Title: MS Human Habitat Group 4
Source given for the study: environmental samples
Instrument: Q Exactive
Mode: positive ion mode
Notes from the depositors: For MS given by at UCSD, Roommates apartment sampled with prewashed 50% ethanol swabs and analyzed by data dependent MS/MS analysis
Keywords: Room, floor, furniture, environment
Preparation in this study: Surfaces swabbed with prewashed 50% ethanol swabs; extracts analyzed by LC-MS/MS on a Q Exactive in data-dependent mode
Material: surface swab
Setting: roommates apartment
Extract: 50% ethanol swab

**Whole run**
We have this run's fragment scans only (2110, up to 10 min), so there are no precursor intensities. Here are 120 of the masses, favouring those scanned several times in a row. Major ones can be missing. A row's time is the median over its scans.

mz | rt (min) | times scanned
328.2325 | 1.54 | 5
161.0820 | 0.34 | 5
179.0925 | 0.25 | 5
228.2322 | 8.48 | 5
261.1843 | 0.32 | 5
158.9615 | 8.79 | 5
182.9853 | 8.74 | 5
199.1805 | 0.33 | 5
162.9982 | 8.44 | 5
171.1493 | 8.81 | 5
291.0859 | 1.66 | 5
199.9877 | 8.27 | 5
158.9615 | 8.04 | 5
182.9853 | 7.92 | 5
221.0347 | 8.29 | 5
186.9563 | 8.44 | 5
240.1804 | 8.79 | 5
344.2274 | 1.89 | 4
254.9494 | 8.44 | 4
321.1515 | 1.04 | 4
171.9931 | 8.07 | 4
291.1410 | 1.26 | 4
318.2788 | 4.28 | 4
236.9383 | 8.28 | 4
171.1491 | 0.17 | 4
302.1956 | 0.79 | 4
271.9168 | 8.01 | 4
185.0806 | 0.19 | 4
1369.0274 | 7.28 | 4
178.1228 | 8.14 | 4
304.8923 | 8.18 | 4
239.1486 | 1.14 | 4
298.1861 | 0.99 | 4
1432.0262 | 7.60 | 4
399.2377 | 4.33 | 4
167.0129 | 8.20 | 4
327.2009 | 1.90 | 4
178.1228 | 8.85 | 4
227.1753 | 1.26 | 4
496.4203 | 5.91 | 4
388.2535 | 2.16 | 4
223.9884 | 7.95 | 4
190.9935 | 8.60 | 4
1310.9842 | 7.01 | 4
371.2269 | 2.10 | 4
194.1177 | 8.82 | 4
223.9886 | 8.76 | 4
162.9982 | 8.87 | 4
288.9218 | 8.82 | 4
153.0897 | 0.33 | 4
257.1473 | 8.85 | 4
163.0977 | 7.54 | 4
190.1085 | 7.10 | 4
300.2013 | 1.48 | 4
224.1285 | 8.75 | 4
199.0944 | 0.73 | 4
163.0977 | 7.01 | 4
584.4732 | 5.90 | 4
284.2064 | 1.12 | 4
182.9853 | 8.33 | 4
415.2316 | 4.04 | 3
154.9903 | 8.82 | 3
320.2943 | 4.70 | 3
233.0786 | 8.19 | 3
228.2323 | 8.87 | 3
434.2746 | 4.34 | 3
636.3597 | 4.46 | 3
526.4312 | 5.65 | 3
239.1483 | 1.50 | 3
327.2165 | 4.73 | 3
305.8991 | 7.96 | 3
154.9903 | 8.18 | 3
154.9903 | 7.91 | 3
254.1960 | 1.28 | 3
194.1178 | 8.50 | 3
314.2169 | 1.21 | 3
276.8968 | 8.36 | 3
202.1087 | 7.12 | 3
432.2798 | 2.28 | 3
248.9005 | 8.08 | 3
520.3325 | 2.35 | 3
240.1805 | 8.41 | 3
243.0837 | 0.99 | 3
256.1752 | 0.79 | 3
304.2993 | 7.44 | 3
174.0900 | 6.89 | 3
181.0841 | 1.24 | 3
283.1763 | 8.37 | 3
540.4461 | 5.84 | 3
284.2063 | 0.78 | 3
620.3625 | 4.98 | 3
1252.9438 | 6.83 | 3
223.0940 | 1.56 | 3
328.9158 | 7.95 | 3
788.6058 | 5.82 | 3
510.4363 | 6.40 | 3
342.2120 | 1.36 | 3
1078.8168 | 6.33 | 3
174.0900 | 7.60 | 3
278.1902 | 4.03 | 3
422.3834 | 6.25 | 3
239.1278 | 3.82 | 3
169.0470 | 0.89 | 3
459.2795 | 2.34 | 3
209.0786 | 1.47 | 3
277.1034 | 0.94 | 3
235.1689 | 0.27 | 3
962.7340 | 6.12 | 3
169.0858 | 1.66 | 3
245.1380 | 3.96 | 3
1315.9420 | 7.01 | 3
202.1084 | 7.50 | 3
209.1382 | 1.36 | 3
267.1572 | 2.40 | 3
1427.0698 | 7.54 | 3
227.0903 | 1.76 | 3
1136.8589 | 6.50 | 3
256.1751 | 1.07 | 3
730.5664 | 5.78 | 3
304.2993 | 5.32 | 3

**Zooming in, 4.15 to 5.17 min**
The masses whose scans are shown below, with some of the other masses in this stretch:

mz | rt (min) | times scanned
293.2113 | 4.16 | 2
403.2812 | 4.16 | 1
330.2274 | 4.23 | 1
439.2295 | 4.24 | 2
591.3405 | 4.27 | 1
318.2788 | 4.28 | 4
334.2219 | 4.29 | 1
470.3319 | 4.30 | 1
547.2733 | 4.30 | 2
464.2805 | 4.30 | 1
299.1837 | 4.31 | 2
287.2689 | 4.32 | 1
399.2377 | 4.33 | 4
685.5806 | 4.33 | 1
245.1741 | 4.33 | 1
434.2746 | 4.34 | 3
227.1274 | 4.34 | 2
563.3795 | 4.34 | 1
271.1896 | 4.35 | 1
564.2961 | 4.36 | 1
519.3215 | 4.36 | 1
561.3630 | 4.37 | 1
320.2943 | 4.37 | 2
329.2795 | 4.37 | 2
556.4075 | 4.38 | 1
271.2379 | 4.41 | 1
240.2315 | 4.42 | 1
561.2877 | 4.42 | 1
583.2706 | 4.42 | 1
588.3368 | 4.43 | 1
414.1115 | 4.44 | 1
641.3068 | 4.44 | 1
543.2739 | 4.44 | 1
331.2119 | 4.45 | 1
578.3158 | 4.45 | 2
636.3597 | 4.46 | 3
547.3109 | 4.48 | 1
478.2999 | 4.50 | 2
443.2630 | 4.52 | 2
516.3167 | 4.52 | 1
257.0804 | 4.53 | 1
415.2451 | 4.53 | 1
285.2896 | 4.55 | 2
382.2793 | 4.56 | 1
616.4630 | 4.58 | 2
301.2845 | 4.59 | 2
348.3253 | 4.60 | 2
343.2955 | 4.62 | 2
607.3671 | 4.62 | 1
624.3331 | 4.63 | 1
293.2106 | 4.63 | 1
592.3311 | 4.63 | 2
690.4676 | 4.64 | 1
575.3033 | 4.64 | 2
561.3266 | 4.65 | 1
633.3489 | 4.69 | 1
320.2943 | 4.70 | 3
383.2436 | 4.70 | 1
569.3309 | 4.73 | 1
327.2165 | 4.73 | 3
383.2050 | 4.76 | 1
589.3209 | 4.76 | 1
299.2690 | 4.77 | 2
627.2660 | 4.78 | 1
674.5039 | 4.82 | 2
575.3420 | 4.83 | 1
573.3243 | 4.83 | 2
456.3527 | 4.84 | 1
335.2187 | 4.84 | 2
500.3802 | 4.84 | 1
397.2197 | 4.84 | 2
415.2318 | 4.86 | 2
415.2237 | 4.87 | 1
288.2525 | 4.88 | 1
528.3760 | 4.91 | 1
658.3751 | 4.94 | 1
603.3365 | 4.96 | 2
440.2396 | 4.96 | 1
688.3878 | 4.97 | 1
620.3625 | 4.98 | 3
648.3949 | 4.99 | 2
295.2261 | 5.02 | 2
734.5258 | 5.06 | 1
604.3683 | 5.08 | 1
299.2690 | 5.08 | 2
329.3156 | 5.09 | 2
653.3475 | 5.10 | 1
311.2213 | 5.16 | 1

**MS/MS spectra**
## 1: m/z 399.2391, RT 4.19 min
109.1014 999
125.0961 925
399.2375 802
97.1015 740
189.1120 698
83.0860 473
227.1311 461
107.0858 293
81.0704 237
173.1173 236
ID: C21H35O7+; most likely C21H34O7 as [M+H]+. No structure assigned.
Assigned peaks: 81.0704 C6H9+; 83.0860 C6H11+; 97.1015 C7H13+; 107.0858 C8H11+; 109.1014 C8H13+; 125.0961 C8H13O+; 173.1173 C9H17O3+; 189.1120 C9H17O4+; 399.2375 C21H35O7+ (precursor)

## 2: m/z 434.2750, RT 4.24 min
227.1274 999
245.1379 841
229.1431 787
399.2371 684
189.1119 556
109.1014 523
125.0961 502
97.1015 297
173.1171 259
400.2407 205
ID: C21H40NO8+; most likely C21H36O8 as [M+NH4]+. No structure assigned.
Assigned peaks: 97.1015 C7H13+; 109.1014 C8H13+; 125.0961 C8H13O+; 173.1171 C9H17O3+; 189.1119 C9H17O4+; 227.1274 C12H19O4+; 229.1431 C12H21O4+; 245.1379 C12H21O5+; 399.2371 C21H35O7+

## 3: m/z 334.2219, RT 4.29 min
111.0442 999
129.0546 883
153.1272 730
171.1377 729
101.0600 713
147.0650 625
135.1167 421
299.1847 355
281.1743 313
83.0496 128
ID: C16H32NO6+; most likely C16H28O6 as [M+NH4]+. No structure assigned.
Assigned peaks: 83.0496 C5H7O+; 101.0600 C5H9O2+; 111.0442 C6H7O2+; 129.0546 C6H9O3+; 135.1167 C10H15+; 147.0650 C6H11O4+; 153.1272 C10H17O+; 171.1377 C10H19O2+; 281.1743 C16H25O4+; 299.1847 C16H27O5+
Chance of each structure for C16H28O6 [M+NH4]+: O=C(O)CCCCCCCCCOC(=O)CCCCC(=O)O (in silico), p=0.17; other, p=0.83

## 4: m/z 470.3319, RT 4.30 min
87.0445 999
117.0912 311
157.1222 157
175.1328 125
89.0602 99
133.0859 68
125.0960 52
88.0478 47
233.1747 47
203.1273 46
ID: C22H48NO9+; most likely C22H44O9 as [M+NH4]+. No structure assigned. Class: Organooxygen compounds.
Assigned peaks: 87.0445 C4H7O2+; 89.0602 C4H9O2+; 117.0912 C6H13O2+; 125.0960 C8H13O+; 157.1222 C9H17O2+; 175.1328 C9H19O3+; 203.1273 C10H19O4+; 233.1747 C12H25O4+

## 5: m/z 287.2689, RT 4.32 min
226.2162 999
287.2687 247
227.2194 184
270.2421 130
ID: C16H35N2O2+; most likely C16H34N2O2 as [M+H]+. No structure assigned.
Assigned peaks: 226.2162 C14H28NO+; 270.2421 C16H32NO2+; 287.2687 C16H35N2O2+ (precursor)
Chance of each structure for C16H34N2O2 [M+H]+: N-[2-(2-hydroxyethylamino)ethyl]dodecanamide, CCCCCCCCCCCC(=O)NCCNCCO, p=0.47; N-(2-aminoethyl)-N-(2-hydroxyethyl)dodecanamide, CCCCCCCCCCCC(=O)N(CCN)CCO, p=0.05; other, p=0.48

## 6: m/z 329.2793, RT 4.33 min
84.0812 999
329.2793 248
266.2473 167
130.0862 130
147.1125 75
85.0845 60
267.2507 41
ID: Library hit: Lauroyl Lysine; C18H36N2O3; [M+H]+; CCCCCCCCCCCC(=O)NCCCCC(N)C(=O)O. Could also be Lys-C12:0. Belongs to Organic acids and derivatives / Carboxylic acids and derivatives.
Assigned peaks: 84.0812 C5H10N+; 130.0862 C6H12NO2+; 147.1125 C6H15N2O2+; 266.2473 C17H32NO+; 329.2793 C18H37N2O3+ (precursor)

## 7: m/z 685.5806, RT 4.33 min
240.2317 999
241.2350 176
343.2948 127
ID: The ion is C38H77N4O6+.
Assigned peaks: 240.2317 C15H30NO+; 343.2948 C19H39N2O3+

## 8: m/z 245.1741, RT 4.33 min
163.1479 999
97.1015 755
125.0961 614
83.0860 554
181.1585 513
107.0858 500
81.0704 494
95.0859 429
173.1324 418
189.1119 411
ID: Level 3: C13H24O4 | [M+H]+ | Brassylic acid or isomer | C(=O)(O)CCCCCCCCCCCC(=O)O Lipid shorthand: FA 13:1;O2. Chain, branch and double-bond positions are not determined. Class: Lipids and lipid-like molecules > Fatty Acyls.
Assigned peaks: 81.0704 C6H9+; 83.0860 C6H11+; 95.0859 C7H11+; 97.1015 C7H13+; 107.0858 C8H11+; 125.0961 C8H13O+; 163.1479 C12H19+; 173.1324 C13H17+; 181.1585 C12H21O+

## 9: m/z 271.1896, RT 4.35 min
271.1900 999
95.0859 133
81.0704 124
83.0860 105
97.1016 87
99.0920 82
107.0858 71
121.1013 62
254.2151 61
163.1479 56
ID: The ion is C15H27O4+.
Assigned peaks: 81.0704 C6H9+; 83.0860 C6H11+; 95.0859 C7H11+; 97.1016 C7H13+; 107.0858 C8H11+; 121.1013 C9H13+; 163.1479 C12H19+; 271.1900 C15H27O4+ (precursor)

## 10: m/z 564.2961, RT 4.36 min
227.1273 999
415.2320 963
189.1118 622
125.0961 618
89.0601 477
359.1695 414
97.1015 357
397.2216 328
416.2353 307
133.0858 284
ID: Low-mass fragments fit 125.0961 C8H13O+, 97.1015 C7H13+, 89.0601 C4H9O2+.

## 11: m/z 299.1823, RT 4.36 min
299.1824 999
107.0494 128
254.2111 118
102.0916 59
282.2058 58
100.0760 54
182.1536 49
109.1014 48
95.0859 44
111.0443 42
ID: Appears at about the same time as scan 3, and the two masses fit one molecule, C16H28O6, as [M+NH4]+ there and [M+H-H2O]+ here. Going by this scan only: C14H28NaO5+; most likely C14H28O5 as [M+Na]+. No structure assigned. This ion alone may not settle the call.
Assigned peaks: 95.0859 C7H11+; 107.0494 C7H7O+; 109.1014 C8H13+; 111.0443 C6H7O2+; 299.1824 C14H28NaO5+ (precursor)

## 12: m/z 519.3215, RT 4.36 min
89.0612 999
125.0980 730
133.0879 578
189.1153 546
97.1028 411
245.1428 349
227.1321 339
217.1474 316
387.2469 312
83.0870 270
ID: Unknown.

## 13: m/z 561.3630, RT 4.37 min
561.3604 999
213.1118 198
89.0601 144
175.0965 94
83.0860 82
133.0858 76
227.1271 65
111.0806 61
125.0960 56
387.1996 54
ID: Best ion formula, uncertain: C27H54NaO10+. This ion alone may not settle the call.
Assigned peaks: 83.0860 C6H11+; 89.0601 C4H9O2+; 111.0806 C7H11O+; 125.0960 C8H13O+; 175.0965 C8H15O4+; 213.1118 C11H17O4+; 227.1271 C12H19O4+; 387.1996 C17H32NaO8+; 561.3604 C27H54NaO10+ (precursor)

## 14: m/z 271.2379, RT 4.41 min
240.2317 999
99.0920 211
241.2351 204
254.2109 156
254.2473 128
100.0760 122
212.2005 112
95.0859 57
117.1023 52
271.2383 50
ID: C15H31N2O2+; most likely C15H30N2O2 as [M+H]+. No structure assigned.

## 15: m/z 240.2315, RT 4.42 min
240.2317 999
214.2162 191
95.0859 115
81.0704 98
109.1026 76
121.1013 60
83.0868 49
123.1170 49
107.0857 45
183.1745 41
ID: The ion is C15H30NO+.
Assigned peaks: 81.0704 C6H9+; 95.0859 C7H11+; 107.0857 C8H11+; 121.1013 C9H13+; 123.1170 C9H15+; 183.1745 C12H23O+; 214.2162 C13H28NO+; 240.2317 C15H30NO+ (precursor)

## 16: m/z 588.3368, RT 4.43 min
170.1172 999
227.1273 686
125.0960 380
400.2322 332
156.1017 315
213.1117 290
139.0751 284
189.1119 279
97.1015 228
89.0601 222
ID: Best ion formula, uncertain: C29H50NO11+.
Assigned peaks: 89.0601 C4H9O2+; 97.1015 C7H13+; 125.0960 C8H13O+; 139.0751 C8H11O2+; 156.1017 C8H14NO2+; 170.1172 C9H16NO2+; 189.1119 C9H17O4+; 213.1117 C11H17O4+; 227.1273 C12H19O4+; 400.2322 C20H34NO7+

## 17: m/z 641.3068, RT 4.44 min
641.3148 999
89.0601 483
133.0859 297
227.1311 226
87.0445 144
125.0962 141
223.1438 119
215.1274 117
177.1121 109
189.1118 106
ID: Low-mass fragments fit 125.0962 C8H13O+, 89.0601 C4H9O2+, 87.0445 C4H7O2+.

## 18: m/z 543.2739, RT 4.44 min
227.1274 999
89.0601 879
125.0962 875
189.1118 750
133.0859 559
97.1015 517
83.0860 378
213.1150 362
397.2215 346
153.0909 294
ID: Candidate ion formulas, none certain: C22H43N2O13+, score 0.41; C26H43N2O8S+, score 0.11. Low-mass fragments fit 125.0962 C8H13O+, 97.1015 C7H13+, 89.0601 C4H9O2+, 83.0860 C6H11+.

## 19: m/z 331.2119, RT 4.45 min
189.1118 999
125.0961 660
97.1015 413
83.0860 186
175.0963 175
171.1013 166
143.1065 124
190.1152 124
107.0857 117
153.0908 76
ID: C17H31O6+; most likely C17H30O6 as [M+H]+. No structure assigned.
Assigned peaks: 83.0860 C6H11+; 97.1015 C7H13+; 107.0857 C8H11+; 125.0961 C8H13O+; 143.1065 C8H15O2+; 153.0908 C9H13O2+; 171.1013 C9H15O3+; 175.0963 C8H15O4+; 189.1118 C9H17O4+
Chance of each structure for C17H30O6 [M+H]+: O=C(O)CCCCCCCOC(=O)CCCCCCCC(=O)O (in silico), p=0.10; other, p=0.90

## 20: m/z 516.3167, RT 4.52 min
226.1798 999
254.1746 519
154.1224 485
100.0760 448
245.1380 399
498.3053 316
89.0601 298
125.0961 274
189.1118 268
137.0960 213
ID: Formula only (level 4): C26H45NO9, [M+H]+.
Assigned peaks: 89.0601 C4H9O2+; 100.0760 C5H10NO+; 125.0961 C8H13O+; 137.0960 C9H13O+; 154.1224 C9H16NO+; 189.1118 C9H17O4+; 226.1798 C13H24NO2+; 245.1380 C12H21O5+; 254.1746 C14H24NO3+; 498.3053 C26H44NO8+

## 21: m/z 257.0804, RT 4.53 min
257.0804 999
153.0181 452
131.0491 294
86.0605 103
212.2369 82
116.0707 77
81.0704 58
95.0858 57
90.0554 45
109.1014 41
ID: Tentatively Pinocembrin, O=C1CC(c2ccccc2)Oc2cc(O)cc(O)c21 (C15H12O4, [M+H]+).
Assigned peaks: 131.0491 C9H7O+; 153.0181 C7H5O4+; 257.0804 C15H13O4+ (precursor)
Chance of each structure for C15H12O4 [M+H]+: Pinocembrin, O=C1CC(c2ccccc2)Oc2cc(O)cc(O)c21, p=0.57; Pinocembrin chalcone, O=C(C=Cc1ccccc1)c1c(O)cc(O)cc1O, p=0.07; O=C1CC(c2ccccc2)Oc2c1ccc(O)c2O, p=0.03; other, p=0.33

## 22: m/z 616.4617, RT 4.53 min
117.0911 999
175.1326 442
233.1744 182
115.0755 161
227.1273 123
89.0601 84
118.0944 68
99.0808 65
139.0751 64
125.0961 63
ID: PPG (10), CC(O)COC(C)COC(C)COC(C)COC(C)COC(C)COC(C)COC(C)COC(C)COC(C)CO or a close isomer (C30H62O11, [M+NH4]+). Class: Organooxygen compounds.
Assigned peaks: 89.0601 C4H9O2+; 99.0808 C6H11O+; 115.0755 C6H11O2+; 117.0911 C6H13O2+; 125.0961 C8H13O+; 139.0751 C8H11O2+; 175.1326 C9H19O3+; 227.1273 C12H19O4+; 233.1744 C12H25O4+
Chance of each structure for C30H62O11 [M+NH4]+: PPG (10), CC(O)COC(C)COC(C)COC(C)COC(C)COC(C)COC(C)COC(C)COC(C)COC(C)CO, p=0.46; CC(O)COC(C)COC(C)COC(C)COC(C)COCC(C)OCC(C)OCC(C)OCC(C)OCC(C)O, p=0.10; other, p=0.44

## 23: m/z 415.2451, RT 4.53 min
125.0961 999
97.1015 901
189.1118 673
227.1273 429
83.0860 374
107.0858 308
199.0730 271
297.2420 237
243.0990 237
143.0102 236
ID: [M+H]+ of C18H39O8P; probably bis(2-butoxyethyl) 2-(3-hydroxybutoxy)ethyl phosphate, CCCCOCCOP(=O)(OCCOCCCC)OCCOCCC(C)O or a near isomer. This scan alone may not settle the call.
Assigned peaks: 83.0860 C6H11+; 97.1015 C7H13+; 107.0858 C8H11+; 125.0961 C8H13O+; 143.0102 C2H8O5P+; 189.1118 C9H17O4+; 199.0730 C6H16O5P+; 227.1273 C12H19O4+; 243.0990 C8H20O6P+
Chance of each structure for C18H39O8P [M+H]+: bis(2-butoxyethyl) 2-(3-hydroxybutoxy)ethyl phosphate, CCCCOCCOP(=O)(OCCOCCCC)OCCOCCC(C)O, p=0.13; bis(2-butoxyethyl) 2-(4-hydroxybutoxy)ethyl phosphate, CCCCOCCOP(=O)(OCCOCCCC)OCCOCCCCO, p=0.08; other, p=0.79

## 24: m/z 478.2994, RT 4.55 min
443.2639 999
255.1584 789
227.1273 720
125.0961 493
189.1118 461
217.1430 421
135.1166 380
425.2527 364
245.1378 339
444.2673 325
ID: Best ion formula, uncertain: C23H44NO9+.
Assigned peaks: 125.0961 C8H13O+; 135.1166 C10H15+; 189.1118 C9H17O4+; 217.1430 C11H21O4+; 227.1273 C12H19O4+; 245.1378 C12H21O5+; 255.1584 C14H23O4+; 425.2527 C23H37O7+; 443.2639 C23H39O8+

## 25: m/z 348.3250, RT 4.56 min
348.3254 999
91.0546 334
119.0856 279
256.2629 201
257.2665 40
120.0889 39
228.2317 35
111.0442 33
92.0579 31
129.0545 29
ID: The ion is C23H42NO+. Class: Benzene and substituted derivatives.
Assigned peaks: 91.0546 C7H7+; 119.0856 C9H11+; 228.2317 C14H30NO+; 256.2629 C16H34NO+; 348.3254 C23H42NO+ (precursor)

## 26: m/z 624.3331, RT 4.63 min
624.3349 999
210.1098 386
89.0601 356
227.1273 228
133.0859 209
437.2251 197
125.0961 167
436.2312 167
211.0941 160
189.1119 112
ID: C30H51NNaO11+; most likely C30H51NO11 as [M+Na]+. No structure assigned.
Assigned peaks: 89.0601 C4H9O2+; 125.0961 C8H13O+; 189.1119 C9H17O4+; 210.1098 C9H17NNaO3+; 211.0941 C9H16NaO4+; 227.1273 C12H19O4+; 624.3349 C30H51NNaO11+ (precursor)

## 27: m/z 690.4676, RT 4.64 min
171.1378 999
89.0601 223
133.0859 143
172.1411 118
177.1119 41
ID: Candidate ion formulas, none certain: C36H69NO9P+, score 0.32. Low-mass fragments fit 89.0601 C4H9O2+.

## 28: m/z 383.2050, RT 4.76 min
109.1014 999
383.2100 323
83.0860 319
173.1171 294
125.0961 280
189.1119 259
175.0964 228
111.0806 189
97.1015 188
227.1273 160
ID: Best ion formula, uncertain: C20H31O7+. This ion alone may not settle the call.
Assigned peaks: 83.0860 C6H11+; 97.1015 C7H13+; 109.1014 C8H13+; 111.0806 C7H11O+; 125.0961 C8H13O+; 173.1171 C9H17O3+; 175.0964 C8H15O4+; 189.1119 C9H17O4+; 227.1273 C12H19O4+; 383.2100 C20H31O7+ (precursor)

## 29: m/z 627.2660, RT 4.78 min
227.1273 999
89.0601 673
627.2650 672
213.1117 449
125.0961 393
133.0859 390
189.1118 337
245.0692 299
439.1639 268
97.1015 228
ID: Low-mass fragments fit 125.0961 C8H13O+, 97.1015 C7H13+, 89.0601 C4H9O2+.

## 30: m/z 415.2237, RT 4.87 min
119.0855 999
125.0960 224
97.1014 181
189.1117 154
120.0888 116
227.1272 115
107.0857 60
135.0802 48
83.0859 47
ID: Low-mass fragments fit 125.0960 C8H13O+, 119.0855 C9H11+, 107.0857 C8H11+, 97.1014 C7H13+.

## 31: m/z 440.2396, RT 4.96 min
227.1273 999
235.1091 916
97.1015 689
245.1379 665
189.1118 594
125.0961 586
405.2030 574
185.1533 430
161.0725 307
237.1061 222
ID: Candidate ion formulas, none certain: C19H39NO8P+, score 0.21. Precursor loses H2O + NH3 to 405.2030. Low-mass fragments fit 125.0961 C8H13O+, 97.1015 C7H13+.

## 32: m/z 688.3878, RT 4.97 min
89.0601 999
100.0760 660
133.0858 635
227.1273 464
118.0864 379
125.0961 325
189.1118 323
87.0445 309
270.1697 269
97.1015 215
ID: Candidate ion formulas, none certain: C34H58NO13+, score 0.20. Low-mass fragments fit 125.0961 C8H13O+, 118.0864 C5H12NO2+, 100.0760 C5H10NO+, 97.1015 C7H13+, 89.0601 C4H9O2+, 87.0445 C4H7O2+.

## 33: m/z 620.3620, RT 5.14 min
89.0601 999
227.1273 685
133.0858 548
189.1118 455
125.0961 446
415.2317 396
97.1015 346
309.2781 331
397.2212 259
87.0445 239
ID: Best ion formula, uncertain: C30H54NO12+.
Assigned peaks: 87.0445 C4H7O2+; 89.0601 C4H9O2+; 97.1015 C7H13+; 125.0961 C8H13O+; 189.1118 C9H17O4+; 227.1273 C12H19O4+; 309.2781 C20H37O2+; 397.2212 C21H33O7+; 415.2317 C21H35O8+

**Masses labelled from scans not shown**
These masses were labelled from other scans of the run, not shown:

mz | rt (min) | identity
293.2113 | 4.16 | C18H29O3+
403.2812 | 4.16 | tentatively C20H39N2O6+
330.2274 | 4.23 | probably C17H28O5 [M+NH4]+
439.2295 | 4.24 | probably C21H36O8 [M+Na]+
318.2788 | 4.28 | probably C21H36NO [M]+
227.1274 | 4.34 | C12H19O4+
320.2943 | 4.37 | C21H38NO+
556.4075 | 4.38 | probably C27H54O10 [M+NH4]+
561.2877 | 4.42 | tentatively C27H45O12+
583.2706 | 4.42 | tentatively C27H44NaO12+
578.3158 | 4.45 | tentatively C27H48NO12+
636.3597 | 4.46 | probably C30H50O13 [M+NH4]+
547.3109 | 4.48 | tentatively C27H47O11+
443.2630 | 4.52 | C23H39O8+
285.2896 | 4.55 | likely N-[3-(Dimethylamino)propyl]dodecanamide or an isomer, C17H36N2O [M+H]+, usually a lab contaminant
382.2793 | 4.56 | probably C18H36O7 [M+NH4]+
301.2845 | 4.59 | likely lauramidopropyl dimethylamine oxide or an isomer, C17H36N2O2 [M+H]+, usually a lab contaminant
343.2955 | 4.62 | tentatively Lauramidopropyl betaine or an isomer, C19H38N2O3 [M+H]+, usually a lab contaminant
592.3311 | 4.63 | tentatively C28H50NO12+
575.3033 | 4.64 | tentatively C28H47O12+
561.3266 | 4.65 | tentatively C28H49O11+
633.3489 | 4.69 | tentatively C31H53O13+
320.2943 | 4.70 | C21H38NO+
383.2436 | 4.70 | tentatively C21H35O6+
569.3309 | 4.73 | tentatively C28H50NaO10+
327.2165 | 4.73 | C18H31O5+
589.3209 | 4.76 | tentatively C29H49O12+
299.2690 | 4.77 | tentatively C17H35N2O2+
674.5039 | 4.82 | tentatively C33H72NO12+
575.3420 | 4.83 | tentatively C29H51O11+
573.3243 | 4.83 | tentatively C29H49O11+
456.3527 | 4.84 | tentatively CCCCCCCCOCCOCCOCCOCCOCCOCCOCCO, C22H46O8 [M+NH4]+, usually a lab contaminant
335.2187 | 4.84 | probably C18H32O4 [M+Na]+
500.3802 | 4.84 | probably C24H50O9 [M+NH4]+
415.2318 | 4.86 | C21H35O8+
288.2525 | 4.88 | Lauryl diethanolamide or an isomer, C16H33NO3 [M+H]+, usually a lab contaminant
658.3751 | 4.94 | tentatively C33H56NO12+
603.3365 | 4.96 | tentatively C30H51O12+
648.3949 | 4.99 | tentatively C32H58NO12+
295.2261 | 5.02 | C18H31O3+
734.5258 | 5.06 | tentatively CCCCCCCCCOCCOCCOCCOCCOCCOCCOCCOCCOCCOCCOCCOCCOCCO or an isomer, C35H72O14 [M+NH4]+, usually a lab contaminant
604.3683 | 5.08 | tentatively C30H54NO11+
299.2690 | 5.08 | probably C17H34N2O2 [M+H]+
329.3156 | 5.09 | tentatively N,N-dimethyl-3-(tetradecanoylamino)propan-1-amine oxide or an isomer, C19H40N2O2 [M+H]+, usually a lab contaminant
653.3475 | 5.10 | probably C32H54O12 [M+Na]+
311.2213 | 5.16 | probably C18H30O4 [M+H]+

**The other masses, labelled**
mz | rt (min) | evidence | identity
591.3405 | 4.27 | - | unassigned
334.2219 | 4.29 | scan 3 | probably C16H28O6 [M+NH4]+
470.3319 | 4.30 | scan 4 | probably C22H44O9 [M+NH4]+
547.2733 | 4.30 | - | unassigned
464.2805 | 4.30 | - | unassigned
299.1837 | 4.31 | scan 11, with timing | probably C14H28O5 [M+Na]+, though it may just be [M+H-H2O]+ of the molecule that gives 334.2219 (C16H28O6)
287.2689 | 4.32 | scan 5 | probably C16H34N2O2 [M+H]+
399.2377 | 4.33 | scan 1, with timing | probably [M+H-H2O]+ of the molecule that gives 434.2746 (C21H36O8)
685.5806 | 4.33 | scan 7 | C38H77N4O6+
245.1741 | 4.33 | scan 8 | tentatively Brassylic acid or an isomer, C13H24O4 [M+H]+, usually a lab contaminant
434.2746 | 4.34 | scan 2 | probably C21H36O8 [M+NH4]+
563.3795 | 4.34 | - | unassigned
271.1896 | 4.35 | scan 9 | C15H27O4+
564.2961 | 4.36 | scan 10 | unassigned
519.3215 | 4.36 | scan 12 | unassigned
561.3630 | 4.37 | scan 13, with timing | probably [M+Na]+ of the molecule that gives 556.4075 (C27H54O10)
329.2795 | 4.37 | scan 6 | putatively Lauroyl Lysine or an isomer, C18H36N2O3 [M+H]+
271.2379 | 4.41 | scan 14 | probably C15H30N2O2 [M+H]+
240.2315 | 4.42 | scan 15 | C15H30NO+
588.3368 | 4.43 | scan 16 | tentatively C29H50NO11+
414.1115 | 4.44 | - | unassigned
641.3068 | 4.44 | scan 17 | unassigned
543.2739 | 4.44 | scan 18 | unassigned
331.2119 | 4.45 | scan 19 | probably C17H30O6 [M+H]+
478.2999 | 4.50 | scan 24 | tentatively C23H44NO9+
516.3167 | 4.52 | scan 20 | probably C26H45NO9 [M+H]+
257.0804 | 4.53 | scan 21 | tentatively Pinocembrin, C15H12O4 [M+H]+
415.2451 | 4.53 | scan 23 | likely bis(2-butoxyethyl) 2-(3-hydroxybutoxy)ethyl phosphate or an isomer, C18H39O8P [M+H]+, usually a lab contaminant
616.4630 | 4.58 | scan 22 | PPG (10) or an isomer, C30H62O11 [M+NH4]+, usually a lab contaminant
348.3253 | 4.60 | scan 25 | C23H42NO+
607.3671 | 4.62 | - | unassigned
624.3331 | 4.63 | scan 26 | probably C30H51NO11 [M+Na]+
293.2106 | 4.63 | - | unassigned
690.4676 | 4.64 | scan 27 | unassigned
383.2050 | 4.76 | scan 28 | tentatively C20H31O7+
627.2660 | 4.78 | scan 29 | unassigned
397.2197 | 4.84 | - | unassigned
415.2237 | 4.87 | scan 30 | unassigned
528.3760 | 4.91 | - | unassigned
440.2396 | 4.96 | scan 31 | unassigned
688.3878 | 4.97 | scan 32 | unassigned
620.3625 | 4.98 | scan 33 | tentatively C30H54NO12+

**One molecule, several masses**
- At 4.34 min, 2 masses probably come from one molecule, C21H36O8: 434.2746 [M+NH4]+ and 399.2377 [M+H-H2O]+.
- At 4.38 min, 2 masses probably come from one molecule, C27H54O10: 556.4075 [M+NH4]+ and 561.3630 [M+Na]+.